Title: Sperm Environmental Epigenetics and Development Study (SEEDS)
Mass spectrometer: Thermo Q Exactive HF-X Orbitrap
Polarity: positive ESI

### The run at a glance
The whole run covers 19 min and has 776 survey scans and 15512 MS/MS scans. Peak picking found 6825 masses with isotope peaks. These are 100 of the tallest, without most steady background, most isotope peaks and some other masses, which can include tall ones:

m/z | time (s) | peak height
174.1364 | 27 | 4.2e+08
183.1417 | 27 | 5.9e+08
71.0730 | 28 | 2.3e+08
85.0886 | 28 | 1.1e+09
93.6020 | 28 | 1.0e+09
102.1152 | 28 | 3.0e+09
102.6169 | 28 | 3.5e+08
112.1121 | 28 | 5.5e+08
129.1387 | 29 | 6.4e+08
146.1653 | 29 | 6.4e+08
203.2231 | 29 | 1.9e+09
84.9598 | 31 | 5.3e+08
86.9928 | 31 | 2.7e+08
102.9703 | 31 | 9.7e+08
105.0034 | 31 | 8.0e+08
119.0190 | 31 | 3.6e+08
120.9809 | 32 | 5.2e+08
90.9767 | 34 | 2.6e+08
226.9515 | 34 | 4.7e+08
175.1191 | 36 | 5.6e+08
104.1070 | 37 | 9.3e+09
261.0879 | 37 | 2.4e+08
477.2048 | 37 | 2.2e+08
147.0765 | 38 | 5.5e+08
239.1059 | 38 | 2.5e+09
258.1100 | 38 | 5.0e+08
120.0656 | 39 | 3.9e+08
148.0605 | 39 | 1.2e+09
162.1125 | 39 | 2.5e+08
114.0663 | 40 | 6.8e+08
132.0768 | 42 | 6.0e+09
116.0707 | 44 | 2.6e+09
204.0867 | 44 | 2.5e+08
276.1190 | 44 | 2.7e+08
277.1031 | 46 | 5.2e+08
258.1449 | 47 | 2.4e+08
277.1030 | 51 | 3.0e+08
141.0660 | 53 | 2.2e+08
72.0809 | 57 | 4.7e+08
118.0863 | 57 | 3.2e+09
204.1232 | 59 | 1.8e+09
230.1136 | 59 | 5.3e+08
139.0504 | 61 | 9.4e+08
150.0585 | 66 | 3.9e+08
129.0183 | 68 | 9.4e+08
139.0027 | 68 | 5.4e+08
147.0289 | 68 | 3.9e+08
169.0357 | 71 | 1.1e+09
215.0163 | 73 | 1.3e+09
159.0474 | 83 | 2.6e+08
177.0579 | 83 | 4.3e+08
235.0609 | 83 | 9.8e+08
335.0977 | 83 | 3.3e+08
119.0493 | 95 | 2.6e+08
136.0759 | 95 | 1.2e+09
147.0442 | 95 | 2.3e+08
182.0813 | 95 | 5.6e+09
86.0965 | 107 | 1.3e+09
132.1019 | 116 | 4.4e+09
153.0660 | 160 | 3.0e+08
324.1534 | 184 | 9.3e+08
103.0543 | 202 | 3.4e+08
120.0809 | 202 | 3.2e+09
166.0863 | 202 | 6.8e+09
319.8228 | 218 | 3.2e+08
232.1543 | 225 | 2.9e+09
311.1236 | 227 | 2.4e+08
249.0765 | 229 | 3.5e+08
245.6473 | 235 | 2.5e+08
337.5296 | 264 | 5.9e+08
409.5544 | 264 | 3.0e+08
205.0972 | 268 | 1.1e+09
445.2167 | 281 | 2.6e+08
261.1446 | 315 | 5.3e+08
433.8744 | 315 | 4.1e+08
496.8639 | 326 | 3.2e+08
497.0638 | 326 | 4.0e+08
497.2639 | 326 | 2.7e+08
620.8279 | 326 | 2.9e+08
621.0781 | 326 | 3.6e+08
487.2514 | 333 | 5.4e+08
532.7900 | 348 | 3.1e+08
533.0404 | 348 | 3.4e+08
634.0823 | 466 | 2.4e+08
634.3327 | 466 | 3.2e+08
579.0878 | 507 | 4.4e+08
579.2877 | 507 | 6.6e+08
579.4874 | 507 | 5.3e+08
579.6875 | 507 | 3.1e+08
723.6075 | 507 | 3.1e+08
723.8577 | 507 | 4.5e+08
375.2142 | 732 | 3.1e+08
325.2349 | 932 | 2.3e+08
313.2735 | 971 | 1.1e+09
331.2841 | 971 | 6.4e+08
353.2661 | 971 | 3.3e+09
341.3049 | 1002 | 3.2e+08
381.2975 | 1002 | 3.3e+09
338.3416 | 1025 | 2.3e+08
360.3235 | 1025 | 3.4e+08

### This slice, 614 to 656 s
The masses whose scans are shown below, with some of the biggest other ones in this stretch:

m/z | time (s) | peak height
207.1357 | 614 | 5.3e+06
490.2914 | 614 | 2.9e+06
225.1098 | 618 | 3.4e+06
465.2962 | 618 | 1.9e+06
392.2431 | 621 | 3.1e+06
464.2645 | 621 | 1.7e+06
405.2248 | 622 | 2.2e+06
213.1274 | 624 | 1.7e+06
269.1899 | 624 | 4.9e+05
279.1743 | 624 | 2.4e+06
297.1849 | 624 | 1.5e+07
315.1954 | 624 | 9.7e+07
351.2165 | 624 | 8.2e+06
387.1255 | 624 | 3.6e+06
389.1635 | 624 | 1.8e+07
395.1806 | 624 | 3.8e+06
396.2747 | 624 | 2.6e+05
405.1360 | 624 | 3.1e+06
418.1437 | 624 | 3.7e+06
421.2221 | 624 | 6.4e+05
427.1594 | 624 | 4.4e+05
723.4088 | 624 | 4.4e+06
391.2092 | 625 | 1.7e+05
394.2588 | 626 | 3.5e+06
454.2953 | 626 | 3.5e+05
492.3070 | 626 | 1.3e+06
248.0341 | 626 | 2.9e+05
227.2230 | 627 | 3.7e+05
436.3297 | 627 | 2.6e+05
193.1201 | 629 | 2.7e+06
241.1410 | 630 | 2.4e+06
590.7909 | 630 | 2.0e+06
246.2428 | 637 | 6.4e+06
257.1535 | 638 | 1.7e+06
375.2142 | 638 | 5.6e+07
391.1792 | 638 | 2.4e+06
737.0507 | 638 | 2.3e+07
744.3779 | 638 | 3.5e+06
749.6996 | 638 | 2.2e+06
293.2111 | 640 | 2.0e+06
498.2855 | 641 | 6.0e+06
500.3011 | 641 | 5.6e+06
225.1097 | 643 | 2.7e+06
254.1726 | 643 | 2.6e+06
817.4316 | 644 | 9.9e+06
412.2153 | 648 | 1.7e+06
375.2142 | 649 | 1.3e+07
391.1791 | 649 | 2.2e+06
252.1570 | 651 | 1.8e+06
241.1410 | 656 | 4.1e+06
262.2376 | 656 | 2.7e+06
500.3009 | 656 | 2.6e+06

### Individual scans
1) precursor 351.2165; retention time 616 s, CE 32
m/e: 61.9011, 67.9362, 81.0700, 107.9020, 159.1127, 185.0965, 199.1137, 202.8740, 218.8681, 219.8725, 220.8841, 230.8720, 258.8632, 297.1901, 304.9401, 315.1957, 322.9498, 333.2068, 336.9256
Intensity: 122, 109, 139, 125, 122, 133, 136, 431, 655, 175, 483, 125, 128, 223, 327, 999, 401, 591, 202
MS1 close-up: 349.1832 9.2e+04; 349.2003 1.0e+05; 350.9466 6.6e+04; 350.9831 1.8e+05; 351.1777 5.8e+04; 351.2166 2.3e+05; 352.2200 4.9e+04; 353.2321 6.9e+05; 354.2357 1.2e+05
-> Ion C20H31O5+, likely [M+H]+ of C20H30O5; structure open. Some main peaks are unassigned, so the spectrum may be mixed. The spectrum may be mixed.

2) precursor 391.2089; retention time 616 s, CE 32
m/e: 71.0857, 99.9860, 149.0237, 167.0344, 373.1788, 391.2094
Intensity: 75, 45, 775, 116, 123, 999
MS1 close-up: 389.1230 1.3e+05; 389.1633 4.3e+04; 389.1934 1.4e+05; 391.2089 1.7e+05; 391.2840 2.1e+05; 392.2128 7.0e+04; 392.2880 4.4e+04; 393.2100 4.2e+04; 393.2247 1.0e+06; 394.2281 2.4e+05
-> Ion C20H32NaO6+, likely [M+Na]+ of C20H32O6; structure open.
Candidates for C20H32O6 [M+Na]+, with the chance of each:
- Rhomotoxin, CC1(O)CC23CC(O)C4(O)C(C5OC5C4(C)C)C(C)(O)C2CCC1C3O, p=0.26
- other, p=0.74

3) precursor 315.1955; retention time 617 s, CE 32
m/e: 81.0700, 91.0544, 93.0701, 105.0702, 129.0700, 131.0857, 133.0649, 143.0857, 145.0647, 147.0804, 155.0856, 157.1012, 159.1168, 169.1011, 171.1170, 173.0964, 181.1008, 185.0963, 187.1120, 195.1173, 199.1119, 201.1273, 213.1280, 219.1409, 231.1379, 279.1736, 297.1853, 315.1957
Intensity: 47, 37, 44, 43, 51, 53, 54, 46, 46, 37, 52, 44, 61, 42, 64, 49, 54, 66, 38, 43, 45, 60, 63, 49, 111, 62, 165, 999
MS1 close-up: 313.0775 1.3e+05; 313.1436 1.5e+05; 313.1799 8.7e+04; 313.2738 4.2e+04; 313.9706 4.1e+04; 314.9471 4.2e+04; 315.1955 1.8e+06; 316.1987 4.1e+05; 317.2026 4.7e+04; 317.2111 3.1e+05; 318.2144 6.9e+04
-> Appears at about the same time as scan 1, and the two masses fit one molecule, C20H30O5, as [M+H]+ there and [M+H-2H2O]+ here. That would make the ion C20H27O3+.

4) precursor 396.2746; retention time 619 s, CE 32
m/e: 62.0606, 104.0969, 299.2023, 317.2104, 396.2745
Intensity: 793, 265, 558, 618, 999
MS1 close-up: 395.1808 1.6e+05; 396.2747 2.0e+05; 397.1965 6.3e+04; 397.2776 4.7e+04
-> Composition C22H38NO5+; not identified further.

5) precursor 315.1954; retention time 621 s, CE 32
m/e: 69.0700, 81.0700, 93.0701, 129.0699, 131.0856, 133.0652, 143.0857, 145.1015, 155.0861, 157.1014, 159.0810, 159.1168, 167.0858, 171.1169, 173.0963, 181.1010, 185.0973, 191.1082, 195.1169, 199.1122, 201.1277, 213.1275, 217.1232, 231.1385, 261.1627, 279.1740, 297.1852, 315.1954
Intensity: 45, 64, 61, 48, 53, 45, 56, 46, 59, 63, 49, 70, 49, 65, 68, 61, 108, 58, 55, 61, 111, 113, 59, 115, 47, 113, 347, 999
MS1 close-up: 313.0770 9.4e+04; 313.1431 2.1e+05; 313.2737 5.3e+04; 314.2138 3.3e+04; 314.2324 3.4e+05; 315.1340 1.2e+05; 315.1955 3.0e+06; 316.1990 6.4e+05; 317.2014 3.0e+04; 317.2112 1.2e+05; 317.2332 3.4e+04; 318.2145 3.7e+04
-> Appears at about the same time as scan 1, and together they fit one molecule, C20H30O5, as [M+H]+ there and [M+H-2H2O]+ here. So this ion is probably C20H27O3+.

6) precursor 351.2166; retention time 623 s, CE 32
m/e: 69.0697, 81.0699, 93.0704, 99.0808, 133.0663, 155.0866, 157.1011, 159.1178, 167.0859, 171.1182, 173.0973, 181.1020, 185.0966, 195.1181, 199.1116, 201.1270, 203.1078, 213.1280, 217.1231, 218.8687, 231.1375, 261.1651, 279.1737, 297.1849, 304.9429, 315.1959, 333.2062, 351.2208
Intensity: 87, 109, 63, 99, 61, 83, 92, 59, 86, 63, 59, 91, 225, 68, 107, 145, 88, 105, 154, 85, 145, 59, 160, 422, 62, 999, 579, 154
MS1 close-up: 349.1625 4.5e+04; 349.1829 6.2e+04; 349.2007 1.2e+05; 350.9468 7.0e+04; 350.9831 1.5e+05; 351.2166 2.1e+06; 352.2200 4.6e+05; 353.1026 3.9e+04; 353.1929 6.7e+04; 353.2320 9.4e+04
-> Ion C20H31O5+, likely [M+H]+ of C20H30O5; structure open.
Candidates for C20H30O5 [M+H]+, with the chance of each:
- 19-hydroxy-PGB2, CC(O)CCCC(O)C=CC1=C(CC=CCCCC(=O)O)C(=O)CC1, p=0.12
- other, p=0.88

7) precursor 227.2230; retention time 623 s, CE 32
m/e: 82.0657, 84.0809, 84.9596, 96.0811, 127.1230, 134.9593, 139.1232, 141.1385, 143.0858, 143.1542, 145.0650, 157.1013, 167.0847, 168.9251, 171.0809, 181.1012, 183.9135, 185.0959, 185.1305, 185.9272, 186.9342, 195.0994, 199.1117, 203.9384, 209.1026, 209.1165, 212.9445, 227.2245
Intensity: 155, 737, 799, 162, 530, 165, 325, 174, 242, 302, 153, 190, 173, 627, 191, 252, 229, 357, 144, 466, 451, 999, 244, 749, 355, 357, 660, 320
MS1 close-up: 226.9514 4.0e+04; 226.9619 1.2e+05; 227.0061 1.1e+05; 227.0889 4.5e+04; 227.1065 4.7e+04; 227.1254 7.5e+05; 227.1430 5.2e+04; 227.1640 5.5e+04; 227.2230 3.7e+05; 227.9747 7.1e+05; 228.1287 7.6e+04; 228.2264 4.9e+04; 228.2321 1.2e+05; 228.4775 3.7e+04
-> Ion formula probably C12H27N4+. The call may need more than this one scan. Some main peaks are unassigned, so the spectrum may be mixed. The spectrum may be mixed.

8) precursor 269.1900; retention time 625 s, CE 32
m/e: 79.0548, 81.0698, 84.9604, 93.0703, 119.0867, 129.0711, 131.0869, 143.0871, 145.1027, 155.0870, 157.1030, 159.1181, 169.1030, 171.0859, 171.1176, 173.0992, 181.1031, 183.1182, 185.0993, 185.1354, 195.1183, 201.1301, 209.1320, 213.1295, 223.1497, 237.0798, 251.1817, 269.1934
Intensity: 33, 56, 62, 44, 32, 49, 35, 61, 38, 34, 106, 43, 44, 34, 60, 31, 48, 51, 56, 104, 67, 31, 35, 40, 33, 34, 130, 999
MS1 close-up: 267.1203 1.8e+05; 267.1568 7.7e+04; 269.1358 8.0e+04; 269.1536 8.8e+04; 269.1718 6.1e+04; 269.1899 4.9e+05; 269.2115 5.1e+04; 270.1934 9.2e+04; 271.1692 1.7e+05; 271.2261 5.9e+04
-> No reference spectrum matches. No formula scored well. By mass alone: 93.0703 C7H9+, 81.0698 C6H9+, 79.0548 C6H7+.

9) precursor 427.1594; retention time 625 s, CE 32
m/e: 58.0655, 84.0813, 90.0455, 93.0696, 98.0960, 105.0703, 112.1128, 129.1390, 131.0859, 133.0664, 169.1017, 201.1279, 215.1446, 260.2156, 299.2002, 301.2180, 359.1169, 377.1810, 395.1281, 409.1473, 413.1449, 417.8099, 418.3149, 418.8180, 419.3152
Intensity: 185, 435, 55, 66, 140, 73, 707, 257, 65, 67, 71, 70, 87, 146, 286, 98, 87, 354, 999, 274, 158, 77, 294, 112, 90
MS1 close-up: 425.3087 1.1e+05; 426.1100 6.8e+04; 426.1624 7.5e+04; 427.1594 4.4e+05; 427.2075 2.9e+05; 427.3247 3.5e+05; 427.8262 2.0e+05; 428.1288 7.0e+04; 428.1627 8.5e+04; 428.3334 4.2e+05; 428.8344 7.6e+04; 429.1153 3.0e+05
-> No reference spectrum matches. No formula scored well. By mass alone: 129.1390 C7H17N2+, 105.0703 C8H9+, 98.0960 C6H12N+, 84.0813 C5H10N+, 58.0655 C3H8N+. The spectrum may be mixed.

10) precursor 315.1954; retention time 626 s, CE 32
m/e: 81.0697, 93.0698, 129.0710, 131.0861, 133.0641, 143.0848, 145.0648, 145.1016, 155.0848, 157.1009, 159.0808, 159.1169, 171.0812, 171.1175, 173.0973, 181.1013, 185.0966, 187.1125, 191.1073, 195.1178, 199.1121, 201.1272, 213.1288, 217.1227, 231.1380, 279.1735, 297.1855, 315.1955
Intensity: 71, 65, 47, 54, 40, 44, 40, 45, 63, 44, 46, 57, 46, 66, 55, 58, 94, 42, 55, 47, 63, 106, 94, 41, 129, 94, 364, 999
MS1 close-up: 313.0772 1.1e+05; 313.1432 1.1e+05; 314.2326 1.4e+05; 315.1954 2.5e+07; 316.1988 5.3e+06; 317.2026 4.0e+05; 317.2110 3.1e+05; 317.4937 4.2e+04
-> Appears at about the same time as scan 1, and the two masses fit one molecule, C20H30O5, as [M+H]+ there and [M+H-2H2O]+ here. That would make the ion C20H27O3+.

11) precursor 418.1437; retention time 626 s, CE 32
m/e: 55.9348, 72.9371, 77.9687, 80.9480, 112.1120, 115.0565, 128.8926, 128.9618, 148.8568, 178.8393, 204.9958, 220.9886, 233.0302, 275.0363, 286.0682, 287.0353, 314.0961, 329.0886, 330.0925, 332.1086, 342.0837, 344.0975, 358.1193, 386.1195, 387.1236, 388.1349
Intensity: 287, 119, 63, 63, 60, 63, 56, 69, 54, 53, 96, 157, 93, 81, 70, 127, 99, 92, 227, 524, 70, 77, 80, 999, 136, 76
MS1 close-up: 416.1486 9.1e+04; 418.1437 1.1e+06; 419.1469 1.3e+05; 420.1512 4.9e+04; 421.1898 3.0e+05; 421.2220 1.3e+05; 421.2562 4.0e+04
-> Reads as iron adduct ion (FeC18H33NO4Cl+).

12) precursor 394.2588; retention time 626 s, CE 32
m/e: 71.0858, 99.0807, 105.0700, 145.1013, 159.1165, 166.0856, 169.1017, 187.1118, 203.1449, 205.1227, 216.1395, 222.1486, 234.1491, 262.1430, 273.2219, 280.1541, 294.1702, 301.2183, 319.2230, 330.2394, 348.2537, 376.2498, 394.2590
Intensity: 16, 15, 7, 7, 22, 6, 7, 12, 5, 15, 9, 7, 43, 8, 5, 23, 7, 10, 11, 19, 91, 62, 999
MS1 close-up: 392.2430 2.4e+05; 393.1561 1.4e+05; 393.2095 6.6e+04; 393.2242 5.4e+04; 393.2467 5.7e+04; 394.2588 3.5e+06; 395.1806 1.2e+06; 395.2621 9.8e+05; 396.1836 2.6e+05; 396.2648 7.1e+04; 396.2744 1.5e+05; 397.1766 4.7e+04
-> Composition C22H36NO5+; not identified further.

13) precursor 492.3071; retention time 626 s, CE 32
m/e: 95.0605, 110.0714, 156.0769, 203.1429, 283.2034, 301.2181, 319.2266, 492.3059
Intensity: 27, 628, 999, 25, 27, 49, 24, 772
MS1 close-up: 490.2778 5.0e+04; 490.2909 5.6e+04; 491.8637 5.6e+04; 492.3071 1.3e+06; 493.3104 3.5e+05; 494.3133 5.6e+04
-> Ion C26H42N3O6+, likely [M+H]+ of C26H41N3O6; structure open.
Candidates for C26H41N3O6 [M+H]+, with the chance of each:
- CCCCCC(O)C=CC1C(O)CC(=O)C1CCCCCCC(=O)NC(Cc1cnc[nH]1)C(=O)O (in silico), p=0.17
- other, p=0.83

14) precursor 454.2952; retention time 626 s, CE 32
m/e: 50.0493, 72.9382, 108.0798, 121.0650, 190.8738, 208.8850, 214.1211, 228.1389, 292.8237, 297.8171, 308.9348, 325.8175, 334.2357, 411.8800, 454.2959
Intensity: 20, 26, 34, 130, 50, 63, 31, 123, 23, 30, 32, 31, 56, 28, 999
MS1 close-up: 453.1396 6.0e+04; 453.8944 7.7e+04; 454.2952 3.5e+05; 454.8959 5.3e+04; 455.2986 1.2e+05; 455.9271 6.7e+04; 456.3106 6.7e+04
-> Ion formula probably C28H40NO4+.

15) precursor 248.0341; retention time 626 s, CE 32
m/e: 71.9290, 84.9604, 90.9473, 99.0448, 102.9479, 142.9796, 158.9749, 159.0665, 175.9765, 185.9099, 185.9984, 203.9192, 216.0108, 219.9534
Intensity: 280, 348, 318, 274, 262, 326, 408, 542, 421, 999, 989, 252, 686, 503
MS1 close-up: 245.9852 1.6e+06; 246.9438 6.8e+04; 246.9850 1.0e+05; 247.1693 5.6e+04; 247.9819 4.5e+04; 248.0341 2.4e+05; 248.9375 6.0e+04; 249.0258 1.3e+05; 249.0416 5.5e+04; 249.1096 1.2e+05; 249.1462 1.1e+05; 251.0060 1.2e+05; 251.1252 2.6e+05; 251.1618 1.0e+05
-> Reads as inorganic or metal-containing ion.

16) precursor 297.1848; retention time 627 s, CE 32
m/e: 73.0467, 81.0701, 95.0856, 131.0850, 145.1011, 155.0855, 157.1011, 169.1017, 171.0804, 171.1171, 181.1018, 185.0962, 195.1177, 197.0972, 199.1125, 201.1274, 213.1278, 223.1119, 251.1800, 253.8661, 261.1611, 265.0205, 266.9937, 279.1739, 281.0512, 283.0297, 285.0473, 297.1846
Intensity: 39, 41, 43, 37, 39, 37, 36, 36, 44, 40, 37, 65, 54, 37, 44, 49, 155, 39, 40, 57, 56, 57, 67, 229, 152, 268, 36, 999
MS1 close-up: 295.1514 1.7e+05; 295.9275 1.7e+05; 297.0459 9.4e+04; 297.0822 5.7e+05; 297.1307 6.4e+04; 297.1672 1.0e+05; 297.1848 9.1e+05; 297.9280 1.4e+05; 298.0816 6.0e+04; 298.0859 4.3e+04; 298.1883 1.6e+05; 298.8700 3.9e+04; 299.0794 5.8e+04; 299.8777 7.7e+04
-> Comes out with scan 6, which has this ion among its fragments, so it may be a piece formed before the scan. Going by this scan only: Composition C20H25O2+; not identified further. The spectrum may be mixed.

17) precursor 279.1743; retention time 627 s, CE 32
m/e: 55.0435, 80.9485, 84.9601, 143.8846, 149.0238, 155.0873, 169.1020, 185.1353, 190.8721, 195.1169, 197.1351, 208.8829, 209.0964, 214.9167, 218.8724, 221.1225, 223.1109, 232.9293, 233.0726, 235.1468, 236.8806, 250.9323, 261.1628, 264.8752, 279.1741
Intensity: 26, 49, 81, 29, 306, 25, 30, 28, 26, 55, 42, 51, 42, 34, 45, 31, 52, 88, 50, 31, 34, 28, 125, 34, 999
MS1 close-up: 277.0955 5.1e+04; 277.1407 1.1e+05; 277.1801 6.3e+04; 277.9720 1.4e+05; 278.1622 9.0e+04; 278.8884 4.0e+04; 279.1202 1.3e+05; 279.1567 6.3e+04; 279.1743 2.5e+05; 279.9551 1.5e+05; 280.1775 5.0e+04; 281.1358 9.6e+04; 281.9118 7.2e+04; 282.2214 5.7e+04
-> Elutes with scan 6, whose fragments include this mass, so it may be a piece broken off in the ion source. Going by this scan only: Composition C20H23O+; not identified further. This scan alone may not settle the call.

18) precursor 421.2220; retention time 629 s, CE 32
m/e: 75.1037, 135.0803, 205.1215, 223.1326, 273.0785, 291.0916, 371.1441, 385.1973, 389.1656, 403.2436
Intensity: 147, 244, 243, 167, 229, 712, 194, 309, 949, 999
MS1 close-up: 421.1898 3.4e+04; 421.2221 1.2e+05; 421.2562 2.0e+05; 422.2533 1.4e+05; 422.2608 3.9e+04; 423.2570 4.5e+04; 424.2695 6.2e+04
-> Composition C23H33O7+; not identified further. This scan alone may not settle the call. The spectrum may be mixed.

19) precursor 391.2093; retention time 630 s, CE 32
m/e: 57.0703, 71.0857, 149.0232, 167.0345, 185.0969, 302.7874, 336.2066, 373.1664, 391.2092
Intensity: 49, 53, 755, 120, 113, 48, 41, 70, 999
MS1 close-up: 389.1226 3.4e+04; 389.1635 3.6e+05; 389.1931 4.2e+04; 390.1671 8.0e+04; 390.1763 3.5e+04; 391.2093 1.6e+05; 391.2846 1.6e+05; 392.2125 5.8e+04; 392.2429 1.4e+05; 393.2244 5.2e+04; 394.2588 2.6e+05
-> Ion C20H32NaO6+, likely [M+Na]+ of C20H32O6; structure open. This scan alone may not settle the call. The spectrum may be mixed.

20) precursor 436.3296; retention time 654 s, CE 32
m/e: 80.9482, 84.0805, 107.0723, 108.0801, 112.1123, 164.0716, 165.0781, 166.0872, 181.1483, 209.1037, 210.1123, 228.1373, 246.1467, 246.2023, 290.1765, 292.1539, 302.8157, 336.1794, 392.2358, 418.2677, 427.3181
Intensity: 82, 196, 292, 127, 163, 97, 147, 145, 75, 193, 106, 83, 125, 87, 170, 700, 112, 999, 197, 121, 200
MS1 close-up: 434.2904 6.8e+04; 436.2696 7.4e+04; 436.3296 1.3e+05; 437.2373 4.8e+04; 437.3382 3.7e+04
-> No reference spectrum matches. No formula scored well. By mass alone: 112.1123 C7H14N+, 84.0805 C5H10N+.

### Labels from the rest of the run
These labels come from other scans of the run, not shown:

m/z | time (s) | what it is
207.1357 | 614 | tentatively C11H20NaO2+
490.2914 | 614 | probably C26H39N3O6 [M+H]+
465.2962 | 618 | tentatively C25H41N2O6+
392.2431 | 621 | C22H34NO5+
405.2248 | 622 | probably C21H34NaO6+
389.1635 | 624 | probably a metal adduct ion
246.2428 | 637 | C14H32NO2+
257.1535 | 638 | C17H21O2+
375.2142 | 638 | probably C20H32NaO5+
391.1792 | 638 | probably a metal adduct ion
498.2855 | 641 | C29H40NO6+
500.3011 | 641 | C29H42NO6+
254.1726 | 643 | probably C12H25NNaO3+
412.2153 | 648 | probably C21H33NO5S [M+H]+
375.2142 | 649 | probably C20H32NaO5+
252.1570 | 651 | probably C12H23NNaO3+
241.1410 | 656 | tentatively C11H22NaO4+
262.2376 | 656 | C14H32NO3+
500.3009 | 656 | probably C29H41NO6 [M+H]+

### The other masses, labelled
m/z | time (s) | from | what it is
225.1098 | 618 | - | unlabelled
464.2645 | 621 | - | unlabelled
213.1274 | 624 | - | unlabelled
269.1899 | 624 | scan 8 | unlabelled
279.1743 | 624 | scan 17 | probably C20H23O+
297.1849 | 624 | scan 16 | C20H25O2+ (the spectrum may be mixed)
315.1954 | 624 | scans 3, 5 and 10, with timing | probably [M+H-2H2O]+ of the molecule that gives 351.2165 (C20H30O5)
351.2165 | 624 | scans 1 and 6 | probably C20H30O5 [M+H]+ (the spectrum may be mixed)
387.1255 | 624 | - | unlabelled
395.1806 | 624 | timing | probably [M+2Na-H]+ of the molecule that gives 351.2165 (C20H30O5)
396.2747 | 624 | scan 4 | C22H38NO5+
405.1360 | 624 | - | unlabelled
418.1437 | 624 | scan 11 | probably an iron adduct ion
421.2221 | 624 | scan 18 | probably C23H33O7+ (the spectrum may be mixed)
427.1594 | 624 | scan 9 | unlabelled
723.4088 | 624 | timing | probably [2M+Na]+ of the molecule that gives 351.2165 (C20H30O5)
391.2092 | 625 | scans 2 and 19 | probably C20H32O6 [M+Na]+
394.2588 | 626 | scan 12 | C22H36NO5+
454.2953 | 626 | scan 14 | tentatively C28H40NO4+
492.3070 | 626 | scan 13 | probably C26H41N3O6 [M+H]+
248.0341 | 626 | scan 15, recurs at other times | probably an inorganic or metal-containing ion (perhaps background, or a peak's tail)
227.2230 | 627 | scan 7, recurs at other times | tentatively C12H27N4+ (the spectrum may be mixed) (perhaps background, or a peak's tail)
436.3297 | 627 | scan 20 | unlabelled
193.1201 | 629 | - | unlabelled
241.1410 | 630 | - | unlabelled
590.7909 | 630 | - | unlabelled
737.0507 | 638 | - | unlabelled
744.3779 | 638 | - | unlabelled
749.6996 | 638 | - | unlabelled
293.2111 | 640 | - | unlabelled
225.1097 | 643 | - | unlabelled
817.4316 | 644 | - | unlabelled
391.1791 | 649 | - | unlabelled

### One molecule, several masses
- At 624 s, 4 masses probably come from one molecule, C20H30O5: 351.2165 [M+H]+, 315.1954 [M+H-2H2O]+, 395.1806 [M+2Na-H]+ and 723.4088 [2M+Na]+.